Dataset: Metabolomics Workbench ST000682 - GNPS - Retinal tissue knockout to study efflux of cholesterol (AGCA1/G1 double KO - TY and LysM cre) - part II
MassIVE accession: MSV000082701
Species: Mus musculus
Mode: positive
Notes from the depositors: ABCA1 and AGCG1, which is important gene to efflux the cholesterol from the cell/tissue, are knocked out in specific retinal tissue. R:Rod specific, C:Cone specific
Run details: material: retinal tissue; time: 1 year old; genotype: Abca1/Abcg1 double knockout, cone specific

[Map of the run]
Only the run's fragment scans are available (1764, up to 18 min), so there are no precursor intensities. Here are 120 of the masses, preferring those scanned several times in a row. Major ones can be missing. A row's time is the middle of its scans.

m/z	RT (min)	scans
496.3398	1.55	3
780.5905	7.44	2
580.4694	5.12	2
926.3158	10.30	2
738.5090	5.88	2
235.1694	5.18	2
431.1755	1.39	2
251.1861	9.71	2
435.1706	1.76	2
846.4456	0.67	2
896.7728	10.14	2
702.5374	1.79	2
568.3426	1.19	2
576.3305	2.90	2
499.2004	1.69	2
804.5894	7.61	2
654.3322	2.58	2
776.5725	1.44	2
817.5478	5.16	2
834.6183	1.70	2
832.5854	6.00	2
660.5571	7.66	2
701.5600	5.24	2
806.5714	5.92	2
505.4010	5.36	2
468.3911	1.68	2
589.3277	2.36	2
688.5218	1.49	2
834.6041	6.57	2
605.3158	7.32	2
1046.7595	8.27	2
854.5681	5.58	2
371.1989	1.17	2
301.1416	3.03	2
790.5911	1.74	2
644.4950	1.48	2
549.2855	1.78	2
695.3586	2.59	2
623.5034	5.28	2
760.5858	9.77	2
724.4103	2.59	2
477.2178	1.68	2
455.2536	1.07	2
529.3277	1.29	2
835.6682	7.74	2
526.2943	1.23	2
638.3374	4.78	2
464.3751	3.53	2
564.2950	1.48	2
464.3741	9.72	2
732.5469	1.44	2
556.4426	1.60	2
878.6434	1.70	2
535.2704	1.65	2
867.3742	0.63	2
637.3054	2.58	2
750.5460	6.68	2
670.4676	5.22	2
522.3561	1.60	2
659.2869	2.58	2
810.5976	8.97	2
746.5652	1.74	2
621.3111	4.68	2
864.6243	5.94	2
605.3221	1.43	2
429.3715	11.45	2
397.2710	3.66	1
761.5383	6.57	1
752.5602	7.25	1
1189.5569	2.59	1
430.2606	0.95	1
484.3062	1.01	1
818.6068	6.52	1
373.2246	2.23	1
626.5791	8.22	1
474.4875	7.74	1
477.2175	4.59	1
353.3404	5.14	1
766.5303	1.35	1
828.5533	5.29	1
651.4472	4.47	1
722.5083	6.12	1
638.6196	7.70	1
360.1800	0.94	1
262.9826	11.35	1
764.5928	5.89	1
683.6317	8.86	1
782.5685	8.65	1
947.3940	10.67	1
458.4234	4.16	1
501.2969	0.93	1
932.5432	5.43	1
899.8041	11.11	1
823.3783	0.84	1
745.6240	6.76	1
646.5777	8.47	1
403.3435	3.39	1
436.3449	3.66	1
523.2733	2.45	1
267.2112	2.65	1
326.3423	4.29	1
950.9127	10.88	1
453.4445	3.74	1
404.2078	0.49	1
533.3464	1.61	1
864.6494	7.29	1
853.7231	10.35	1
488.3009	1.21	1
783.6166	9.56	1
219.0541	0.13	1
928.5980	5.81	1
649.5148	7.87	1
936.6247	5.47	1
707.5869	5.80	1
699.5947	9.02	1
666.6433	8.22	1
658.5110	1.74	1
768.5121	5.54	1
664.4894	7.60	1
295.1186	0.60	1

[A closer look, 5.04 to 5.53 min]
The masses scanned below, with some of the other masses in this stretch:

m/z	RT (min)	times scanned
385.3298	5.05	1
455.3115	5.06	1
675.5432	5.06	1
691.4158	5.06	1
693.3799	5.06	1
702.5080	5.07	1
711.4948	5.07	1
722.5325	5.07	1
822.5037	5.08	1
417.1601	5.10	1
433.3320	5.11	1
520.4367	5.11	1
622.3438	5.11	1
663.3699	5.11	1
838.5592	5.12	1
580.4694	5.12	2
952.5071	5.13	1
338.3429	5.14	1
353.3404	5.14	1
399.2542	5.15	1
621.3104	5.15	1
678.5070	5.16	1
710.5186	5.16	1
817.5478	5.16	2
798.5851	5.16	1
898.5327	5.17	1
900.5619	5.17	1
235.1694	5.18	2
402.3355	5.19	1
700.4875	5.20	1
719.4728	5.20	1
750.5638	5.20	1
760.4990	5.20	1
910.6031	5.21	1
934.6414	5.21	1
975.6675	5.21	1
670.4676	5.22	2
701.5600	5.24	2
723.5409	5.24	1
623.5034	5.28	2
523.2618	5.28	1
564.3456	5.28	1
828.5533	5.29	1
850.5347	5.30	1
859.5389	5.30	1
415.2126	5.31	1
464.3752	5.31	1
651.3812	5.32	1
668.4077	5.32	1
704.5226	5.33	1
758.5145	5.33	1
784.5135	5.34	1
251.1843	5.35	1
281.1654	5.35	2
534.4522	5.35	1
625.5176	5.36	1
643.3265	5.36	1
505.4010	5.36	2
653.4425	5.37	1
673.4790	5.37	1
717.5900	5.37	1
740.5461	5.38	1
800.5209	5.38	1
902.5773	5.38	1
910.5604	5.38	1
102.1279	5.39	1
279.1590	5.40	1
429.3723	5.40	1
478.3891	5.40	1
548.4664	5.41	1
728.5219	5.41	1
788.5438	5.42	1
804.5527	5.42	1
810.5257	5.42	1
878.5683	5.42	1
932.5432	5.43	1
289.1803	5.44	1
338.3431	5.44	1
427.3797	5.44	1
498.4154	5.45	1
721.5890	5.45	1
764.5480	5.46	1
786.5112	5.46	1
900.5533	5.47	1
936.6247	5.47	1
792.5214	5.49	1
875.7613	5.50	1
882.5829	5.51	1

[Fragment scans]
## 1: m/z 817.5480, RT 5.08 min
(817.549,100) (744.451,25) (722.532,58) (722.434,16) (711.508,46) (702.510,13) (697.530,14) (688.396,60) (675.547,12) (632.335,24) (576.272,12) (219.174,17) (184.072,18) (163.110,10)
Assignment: Tentative composition C48H73N4O7+. A better scan would help confirm this. Confidence 0.71.

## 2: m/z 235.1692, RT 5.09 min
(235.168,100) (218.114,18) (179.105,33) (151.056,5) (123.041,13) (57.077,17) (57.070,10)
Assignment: Ion formula C15H23O2+; adduct and structure open. A better scan would help confirm this.

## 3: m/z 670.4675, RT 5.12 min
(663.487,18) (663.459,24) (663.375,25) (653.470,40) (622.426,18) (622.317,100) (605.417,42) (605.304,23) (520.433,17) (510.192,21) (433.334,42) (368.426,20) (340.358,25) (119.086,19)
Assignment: Tentative composition C40H64NO7+. A better scan would help confirm this.

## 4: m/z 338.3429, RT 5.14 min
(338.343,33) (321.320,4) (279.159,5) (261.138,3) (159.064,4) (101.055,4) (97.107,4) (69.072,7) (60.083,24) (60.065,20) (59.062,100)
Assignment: Tentative composition C22H44NO+. This spectrum alone may not be enough to confirm it. Much of the strong signal is not assigned to this ion.

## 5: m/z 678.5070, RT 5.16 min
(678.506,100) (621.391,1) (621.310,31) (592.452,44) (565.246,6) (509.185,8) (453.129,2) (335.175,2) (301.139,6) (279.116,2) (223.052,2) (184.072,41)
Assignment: Assigned ions: 592.452 C35H63NO4P+, 301.139 C11H26O7P+, 223.052 C11H12O3P+, 184.072 C5H15NO4P+. Fragments are those of a phosphatidylcholine. Mass fits PC 28:0, C36H72NO8P, as [M+H]+. Only the total of carbons and double bonds is known.

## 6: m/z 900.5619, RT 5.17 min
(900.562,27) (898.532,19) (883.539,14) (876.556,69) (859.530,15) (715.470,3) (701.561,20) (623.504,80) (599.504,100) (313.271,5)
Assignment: Ion formula C47H83NO13P+; adduct and structure open. Confidence 0.90. Class: Glycerophospholipids. A better scan would help confirm this.

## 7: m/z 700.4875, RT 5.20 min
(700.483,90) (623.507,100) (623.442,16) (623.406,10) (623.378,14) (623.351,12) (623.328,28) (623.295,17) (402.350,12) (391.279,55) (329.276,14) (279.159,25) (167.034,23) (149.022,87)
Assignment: Comes out with scan 5, and together they fit one molecule, C36H72NO8P, as [M+H]+ there and [M+Na]+ here. So this ion is probably C36H72NNaO8P+.

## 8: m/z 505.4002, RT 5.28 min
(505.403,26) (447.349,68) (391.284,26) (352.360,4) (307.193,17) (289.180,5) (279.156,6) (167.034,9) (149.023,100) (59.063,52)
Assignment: Tentative composition C30H53N2O4+. Another ion of the same compound would help confirm this. Confidence 0.83.

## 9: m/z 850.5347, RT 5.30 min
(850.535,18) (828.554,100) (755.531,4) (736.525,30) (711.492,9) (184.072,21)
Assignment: Tentative composition C48H78NNaO8P+. Another ion of the same compound would help confirm this. Much of the strong signal is not assigned to this ion.

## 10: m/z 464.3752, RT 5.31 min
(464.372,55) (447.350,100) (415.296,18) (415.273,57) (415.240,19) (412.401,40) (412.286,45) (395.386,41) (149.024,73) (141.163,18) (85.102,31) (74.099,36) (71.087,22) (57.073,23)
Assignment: Tentative composition C28H50NO4+. Much of the strong signal is not assigned to this ion.

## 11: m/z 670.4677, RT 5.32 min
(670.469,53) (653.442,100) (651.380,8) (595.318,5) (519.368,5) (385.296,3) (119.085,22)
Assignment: C40H64NO7+; most likely C40H60O7 as [M+NH4]+. No structure assigned. Confidence 0.78.

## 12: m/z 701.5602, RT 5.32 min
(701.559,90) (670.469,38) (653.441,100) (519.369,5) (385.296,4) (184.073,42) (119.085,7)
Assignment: Fragments: 184.073 C5H15NO4P+, 119.085 C9H11+. Ion formula C39H78N2O6P+; adduct and structure open. Much of the strong signal is not assigned to this ion.

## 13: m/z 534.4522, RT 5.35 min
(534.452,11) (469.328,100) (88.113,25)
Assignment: Tentative composition C33H60NO4+. A better scan would help confirm this. Much of the strong signal is not assigned to this ion.

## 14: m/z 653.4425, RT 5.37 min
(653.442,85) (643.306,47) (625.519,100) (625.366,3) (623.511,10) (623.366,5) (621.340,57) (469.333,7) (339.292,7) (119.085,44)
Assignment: Tentative composition C40H61O7+. Another ion of the same compound would help confirm this. Much of the strong signal is not assigned to this ion.

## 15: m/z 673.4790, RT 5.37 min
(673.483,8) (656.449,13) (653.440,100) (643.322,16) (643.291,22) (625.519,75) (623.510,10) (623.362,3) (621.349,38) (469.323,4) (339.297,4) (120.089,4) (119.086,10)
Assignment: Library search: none. Formula: undetermined. Mass differences fit NH3 to 656.449. Small ions: 119.086 C9H11+.

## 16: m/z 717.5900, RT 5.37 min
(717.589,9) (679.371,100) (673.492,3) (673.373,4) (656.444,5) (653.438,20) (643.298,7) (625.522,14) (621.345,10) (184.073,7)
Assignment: Ion formula C40H82N2O6P+; adduct and structure open. Much of the strong signal is not assigned to this ion.

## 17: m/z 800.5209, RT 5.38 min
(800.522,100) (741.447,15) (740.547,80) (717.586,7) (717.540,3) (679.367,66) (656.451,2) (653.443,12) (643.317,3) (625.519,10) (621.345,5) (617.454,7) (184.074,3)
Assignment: Tentative composition C44H76NNaO8P+.

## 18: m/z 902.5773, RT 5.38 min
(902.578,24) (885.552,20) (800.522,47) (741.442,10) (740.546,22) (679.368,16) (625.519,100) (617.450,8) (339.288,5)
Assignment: Tentative composition C47H85NO13P+. Confidence 0.81. Class: Glycerophospholipids. A better scan would help confirm this.

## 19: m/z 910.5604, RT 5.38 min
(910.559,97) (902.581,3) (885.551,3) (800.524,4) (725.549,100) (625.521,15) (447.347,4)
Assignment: Fragments are those of a phosphatidylserine. Mass fits PS 46:11, C52H80NO10P, as [M+H]+. Only the total of carbons and double bonds is known.

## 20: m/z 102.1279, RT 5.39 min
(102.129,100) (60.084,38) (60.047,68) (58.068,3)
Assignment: Tentative composition C6H16N+.

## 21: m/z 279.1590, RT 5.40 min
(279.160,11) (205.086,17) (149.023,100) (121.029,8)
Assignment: Tentatively Dibutyl phthalate, CCCCOC(=O)c1ccccc1C(=O)OCCCC or a related isomer (C16H22O4, [M+H]+). Confidence 0.52. Class: Benzene and substituted derivatives.
Structure candidates for C16H22O4 [M+H]+, most likely first:
  Dibutyl phthalate, CCCCOC(=O)c1ccccc1C(=O)OCCCC 0.41
  Octyl hydrogen phthalate, CCCCCCCCOC(=O)c1ccccc1C(=O)O 0.10
  Butyl isobutyl phthalate, CCCCOC(=O)c1ccccc1C(=O)OCC(C)C 0.08
  Diisobutyl phthalate, CC(C)COC(=O)c1ccccc1C(=O)OCC(C)C 0.08
  not listed 0.33

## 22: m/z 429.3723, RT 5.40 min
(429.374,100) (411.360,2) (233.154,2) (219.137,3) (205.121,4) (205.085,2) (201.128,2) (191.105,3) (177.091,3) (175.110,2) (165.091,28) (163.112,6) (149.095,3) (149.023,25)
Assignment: Assigned product ions: 205.121 C13H17O2+, 165.091 C10H13O2+, 163.112 C11H15O+. Ion formula C29H49O2+; adduct and structure open. Confidence 0.98.

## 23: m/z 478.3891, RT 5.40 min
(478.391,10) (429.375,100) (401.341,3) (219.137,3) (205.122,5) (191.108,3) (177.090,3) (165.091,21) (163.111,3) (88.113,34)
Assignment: Tentative composition C29H52NO4+.

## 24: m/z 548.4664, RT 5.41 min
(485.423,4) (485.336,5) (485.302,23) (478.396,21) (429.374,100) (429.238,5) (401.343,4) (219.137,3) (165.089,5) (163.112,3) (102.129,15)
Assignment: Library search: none. Candidate ion formulas, none certain: C34H62NO4+, score 0.26.

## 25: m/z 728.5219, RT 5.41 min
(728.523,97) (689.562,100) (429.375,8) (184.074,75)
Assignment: Assigned product ions: 429.375 C29H49O2+, 184.074 C5H15NO4P+. Tentative composition C40H75NO8P+.

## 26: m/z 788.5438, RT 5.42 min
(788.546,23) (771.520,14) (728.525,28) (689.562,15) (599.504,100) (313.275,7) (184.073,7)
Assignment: Ion formula C42H79NO10P+; adduct and structure open. Confidence 0.93. Class: Glycerophospholipids.

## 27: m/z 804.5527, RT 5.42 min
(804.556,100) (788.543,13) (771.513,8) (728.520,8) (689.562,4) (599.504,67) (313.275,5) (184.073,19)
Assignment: C46H79NO8P+; most likely C46H78NO8P as [M+H]+. No structure assigned. Confidence 0.78.

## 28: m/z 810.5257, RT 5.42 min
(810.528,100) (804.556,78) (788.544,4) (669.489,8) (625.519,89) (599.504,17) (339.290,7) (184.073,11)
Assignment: [M+H]+ of PS 38:5, C44H76NO10P (rule-based lipid annotation). Only the total of carbons and double bonds is known.

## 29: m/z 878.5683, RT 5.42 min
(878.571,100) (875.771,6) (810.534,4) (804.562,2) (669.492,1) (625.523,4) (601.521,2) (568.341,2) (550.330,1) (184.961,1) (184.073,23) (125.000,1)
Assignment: Fragments: 601.521 C39H69O4+, 184.073 C5H15NO4P+. Fragments are those of a phosphatidylcholine. Mass fits PC 44:12, C52H80NO8P, as [M+H]+.

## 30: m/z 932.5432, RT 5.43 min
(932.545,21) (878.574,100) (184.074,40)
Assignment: Comes out with scan 19, and together they fit one molecule, C52H80NO10P, as [M+H]+ there and [M+Na]+ here. So this ion is probably C52H80NNaO10P+.

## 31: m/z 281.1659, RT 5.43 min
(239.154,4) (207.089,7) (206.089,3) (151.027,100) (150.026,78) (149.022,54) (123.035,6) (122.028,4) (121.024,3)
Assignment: Tentative composition C16H23O4+. The selected precursor is its M+2 isotope peak.

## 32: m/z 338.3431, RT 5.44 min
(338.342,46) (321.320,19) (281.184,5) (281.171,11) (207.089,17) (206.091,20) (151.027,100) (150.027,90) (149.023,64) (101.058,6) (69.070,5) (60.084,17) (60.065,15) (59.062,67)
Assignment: Tentative composition C22H44NO+. This spectrum alone may not be enough to confirm it. Much of the strong signal is not assigned to this ion.

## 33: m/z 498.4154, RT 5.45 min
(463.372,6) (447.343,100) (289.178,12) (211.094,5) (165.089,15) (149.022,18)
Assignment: Ion formula C29H56NO5+; adduct and structure open. A better scan would help confirm this. Much of the strong signal is not assigned to this ion.

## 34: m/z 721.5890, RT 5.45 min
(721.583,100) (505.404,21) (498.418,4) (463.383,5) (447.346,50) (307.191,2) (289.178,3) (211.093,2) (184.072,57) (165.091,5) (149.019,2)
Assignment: C39H82N2O7P+; most likely C39H81N2O7P as [M+H]+. No structure assigned. A better scan would help confirm this. Confidence 0.77.

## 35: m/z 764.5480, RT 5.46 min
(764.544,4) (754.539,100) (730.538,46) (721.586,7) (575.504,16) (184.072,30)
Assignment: Tentative composition C40H79NO10P+. Much of the strong signal is not assigned to this ion.

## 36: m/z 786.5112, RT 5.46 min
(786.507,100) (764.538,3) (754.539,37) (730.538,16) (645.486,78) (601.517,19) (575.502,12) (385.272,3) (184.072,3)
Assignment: Assigned ions: 601.517 C39H69O4+, 575.502 C37H67O4+. Lipid: PE 40:9 (C45H72NO8P, [M+H]+).

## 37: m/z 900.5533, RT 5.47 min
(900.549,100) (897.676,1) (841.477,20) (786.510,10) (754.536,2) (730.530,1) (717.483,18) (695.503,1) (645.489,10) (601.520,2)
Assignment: Comes out with scan 29, and together they fit one molecule, C52H80NO8P, as [M+H]+ there and [M+Na]+ here. Likely the lipid PC 44:12 (C52H80NO8P, [M+Na]+). A better scan would help confirm this. Confidence 0.77.

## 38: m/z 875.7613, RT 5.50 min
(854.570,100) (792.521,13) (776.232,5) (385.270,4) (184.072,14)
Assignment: Tentative composition C50H104N2O7P+. Much of the strong signal is not assigned to this ion.

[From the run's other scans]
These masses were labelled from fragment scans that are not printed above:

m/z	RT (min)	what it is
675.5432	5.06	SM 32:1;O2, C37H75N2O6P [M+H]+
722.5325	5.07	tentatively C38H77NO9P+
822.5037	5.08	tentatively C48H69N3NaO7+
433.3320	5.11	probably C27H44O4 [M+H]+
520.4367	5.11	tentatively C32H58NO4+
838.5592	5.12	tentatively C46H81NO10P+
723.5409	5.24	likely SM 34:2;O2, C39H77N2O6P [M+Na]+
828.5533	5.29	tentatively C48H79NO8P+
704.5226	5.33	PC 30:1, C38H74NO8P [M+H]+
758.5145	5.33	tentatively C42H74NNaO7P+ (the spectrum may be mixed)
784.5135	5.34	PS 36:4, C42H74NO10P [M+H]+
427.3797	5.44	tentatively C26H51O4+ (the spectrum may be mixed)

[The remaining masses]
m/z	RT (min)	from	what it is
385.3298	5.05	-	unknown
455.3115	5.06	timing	probably [M+Na]+ of the molecule that gives 433.3320 (C27H44O4)
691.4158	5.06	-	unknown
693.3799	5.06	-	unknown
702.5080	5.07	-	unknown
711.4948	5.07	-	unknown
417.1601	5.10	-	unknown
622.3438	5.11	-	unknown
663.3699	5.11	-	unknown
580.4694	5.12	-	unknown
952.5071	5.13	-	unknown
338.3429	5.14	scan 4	tentatively C22H44NO+ (the spectrum may be mixed)
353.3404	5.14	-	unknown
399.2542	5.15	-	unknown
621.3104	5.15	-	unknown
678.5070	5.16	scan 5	PC 28:0, C36H72NO8P [M+H]+
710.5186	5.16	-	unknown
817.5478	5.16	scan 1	tentatively C48H73N4O7+
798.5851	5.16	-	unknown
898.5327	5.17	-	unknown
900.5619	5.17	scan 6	probably C47H83NO13P+
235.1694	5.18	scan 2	probably C15H23O2+
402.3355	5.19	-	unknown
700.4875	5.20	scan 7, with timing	probably [M+Na]+ of the molecule that gives 678.5070 (PC 28:0)
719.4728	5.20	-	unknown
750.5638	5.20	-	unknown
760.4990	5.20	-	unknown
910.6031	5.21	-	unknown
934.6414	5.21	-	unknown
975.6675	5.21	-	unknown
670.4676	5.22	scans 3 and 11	probably C40H60O7 [M+NH4]+
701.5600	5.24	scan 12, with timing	probably [M+H]+ of the molecule that gives 723.5409 (likely SM 34:2;O2)
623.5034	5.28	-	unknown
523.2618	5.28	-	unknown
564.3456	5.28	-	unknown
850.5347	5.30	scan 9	tentatively C48H78NNaO8P+ (the spectrum may be mixed)
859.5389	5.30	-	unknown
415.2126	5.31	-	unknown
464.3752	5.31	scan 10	tentatively C28H50NO4+ (the spectrum may be mixed)
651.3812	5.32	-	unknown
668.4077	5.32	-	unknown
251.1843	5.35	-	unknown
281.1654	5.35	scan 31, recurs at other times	perhaps an isotope peak of C16H23O4+ (perhaps background, or a peak's tail)
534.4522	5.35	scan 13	tentatively C33H60NO4+ (the spectrum may be mixed)
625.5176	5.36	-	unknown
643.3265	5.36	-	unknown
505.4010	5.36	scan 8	tentatively C30H53N2O4+
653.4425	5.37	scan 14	tentatively C40H61O7+ (the spectrum may be mixed)
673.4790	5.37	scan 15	unknown
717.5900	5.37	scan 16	probably C40H82N2O6P+ (the spectrum may be mixed)
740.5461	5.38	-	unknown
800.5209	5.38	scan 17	tentatively C44H76NNaO8P+
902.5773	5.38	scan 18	tentatively C47H85NO13P+
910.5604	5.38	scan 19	PS 46:11, C52H80NO10P [M+H]+
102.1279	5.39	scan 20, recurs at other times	tentatively C6H16N+ (perhaps background, or a peak's tail)
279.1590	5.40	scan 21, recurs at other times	tentatively Dibutyl phthalate or an isomer, C16H22O4 [M+H]+, usually a lab contaminant (perhaps background, or a peak's tail)
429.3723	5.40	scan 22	C29H49O2+
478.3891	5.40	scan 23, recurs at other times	tentatively C29H52NO4+ (perhaps background, or a peak's tail)
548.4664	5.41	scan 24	unknown
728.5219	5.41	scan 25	tentatively C40H75NO8P+
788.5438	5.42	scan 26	C42H79NO10P+
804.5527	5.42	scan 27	probably C46H78NO8P [M+H]+
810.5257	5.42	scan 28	PS 38:5, C44H76NO10P [M+H]+
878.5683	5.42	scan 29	PC 44:12, C52H80NO8P [M+H]+
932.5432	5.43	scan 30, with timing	probably [M+Na]+ of the molecule that gives 910.5604 (PS 46:11)
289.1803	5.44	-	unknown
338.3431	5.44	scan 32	tentatively C22H44NO+ (the spectrum may be mixed)
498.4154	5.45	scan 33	probably C29H56NO5+ (the spectrum may be mixed)
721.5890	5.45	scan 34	probably C39H81N2O7P [M+H]+
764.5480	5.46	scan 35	tentatively C40H79NO10P+ (the spectrum may be mixed)
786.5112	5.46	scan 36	PE 40:9, C45H72NO8P [M+H]+
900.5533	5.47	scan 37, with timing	probably [M+Na]+ of the molecule that gives 878.5683 (PC 44:12)
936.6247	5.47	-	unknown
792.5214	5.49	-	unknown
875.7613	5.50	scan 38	tentatively C50H104N2O7P+ (the spectrum may be mixed)
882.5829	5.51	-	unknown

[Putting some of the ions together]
- At 5.11 min, 2 masses probably come from one molecule, C27H44O4: 433.3320 [M+H]+ and 455.3115 [M+Na]+.
- At 5.16 min, 2 masses probably come from one molecule, PC 28:0 (C36H72NO8P): 678.5070 [M+H]+ and 700.4875 [M+Na]+.
- At 5.24 min, 2 masses probably come from one molecule, likely SM 34:2;O2 (C39H77N2O6P): 723.5409 [M+Na]+ and 701.5600 [M+H]+.
- At 5.38 min, 2 masses probably come from one molecule, PS 46:11 (C52H80NO10P): 910.5604 [M+H]+ and 932.5432 [M+Na]+.
- At 5.42 min, 2 masses probably come from one molecule, PC 44:12 (C52H80NO8P): 878.5683 [M+H]+ and 900.5533 [M+Na]+.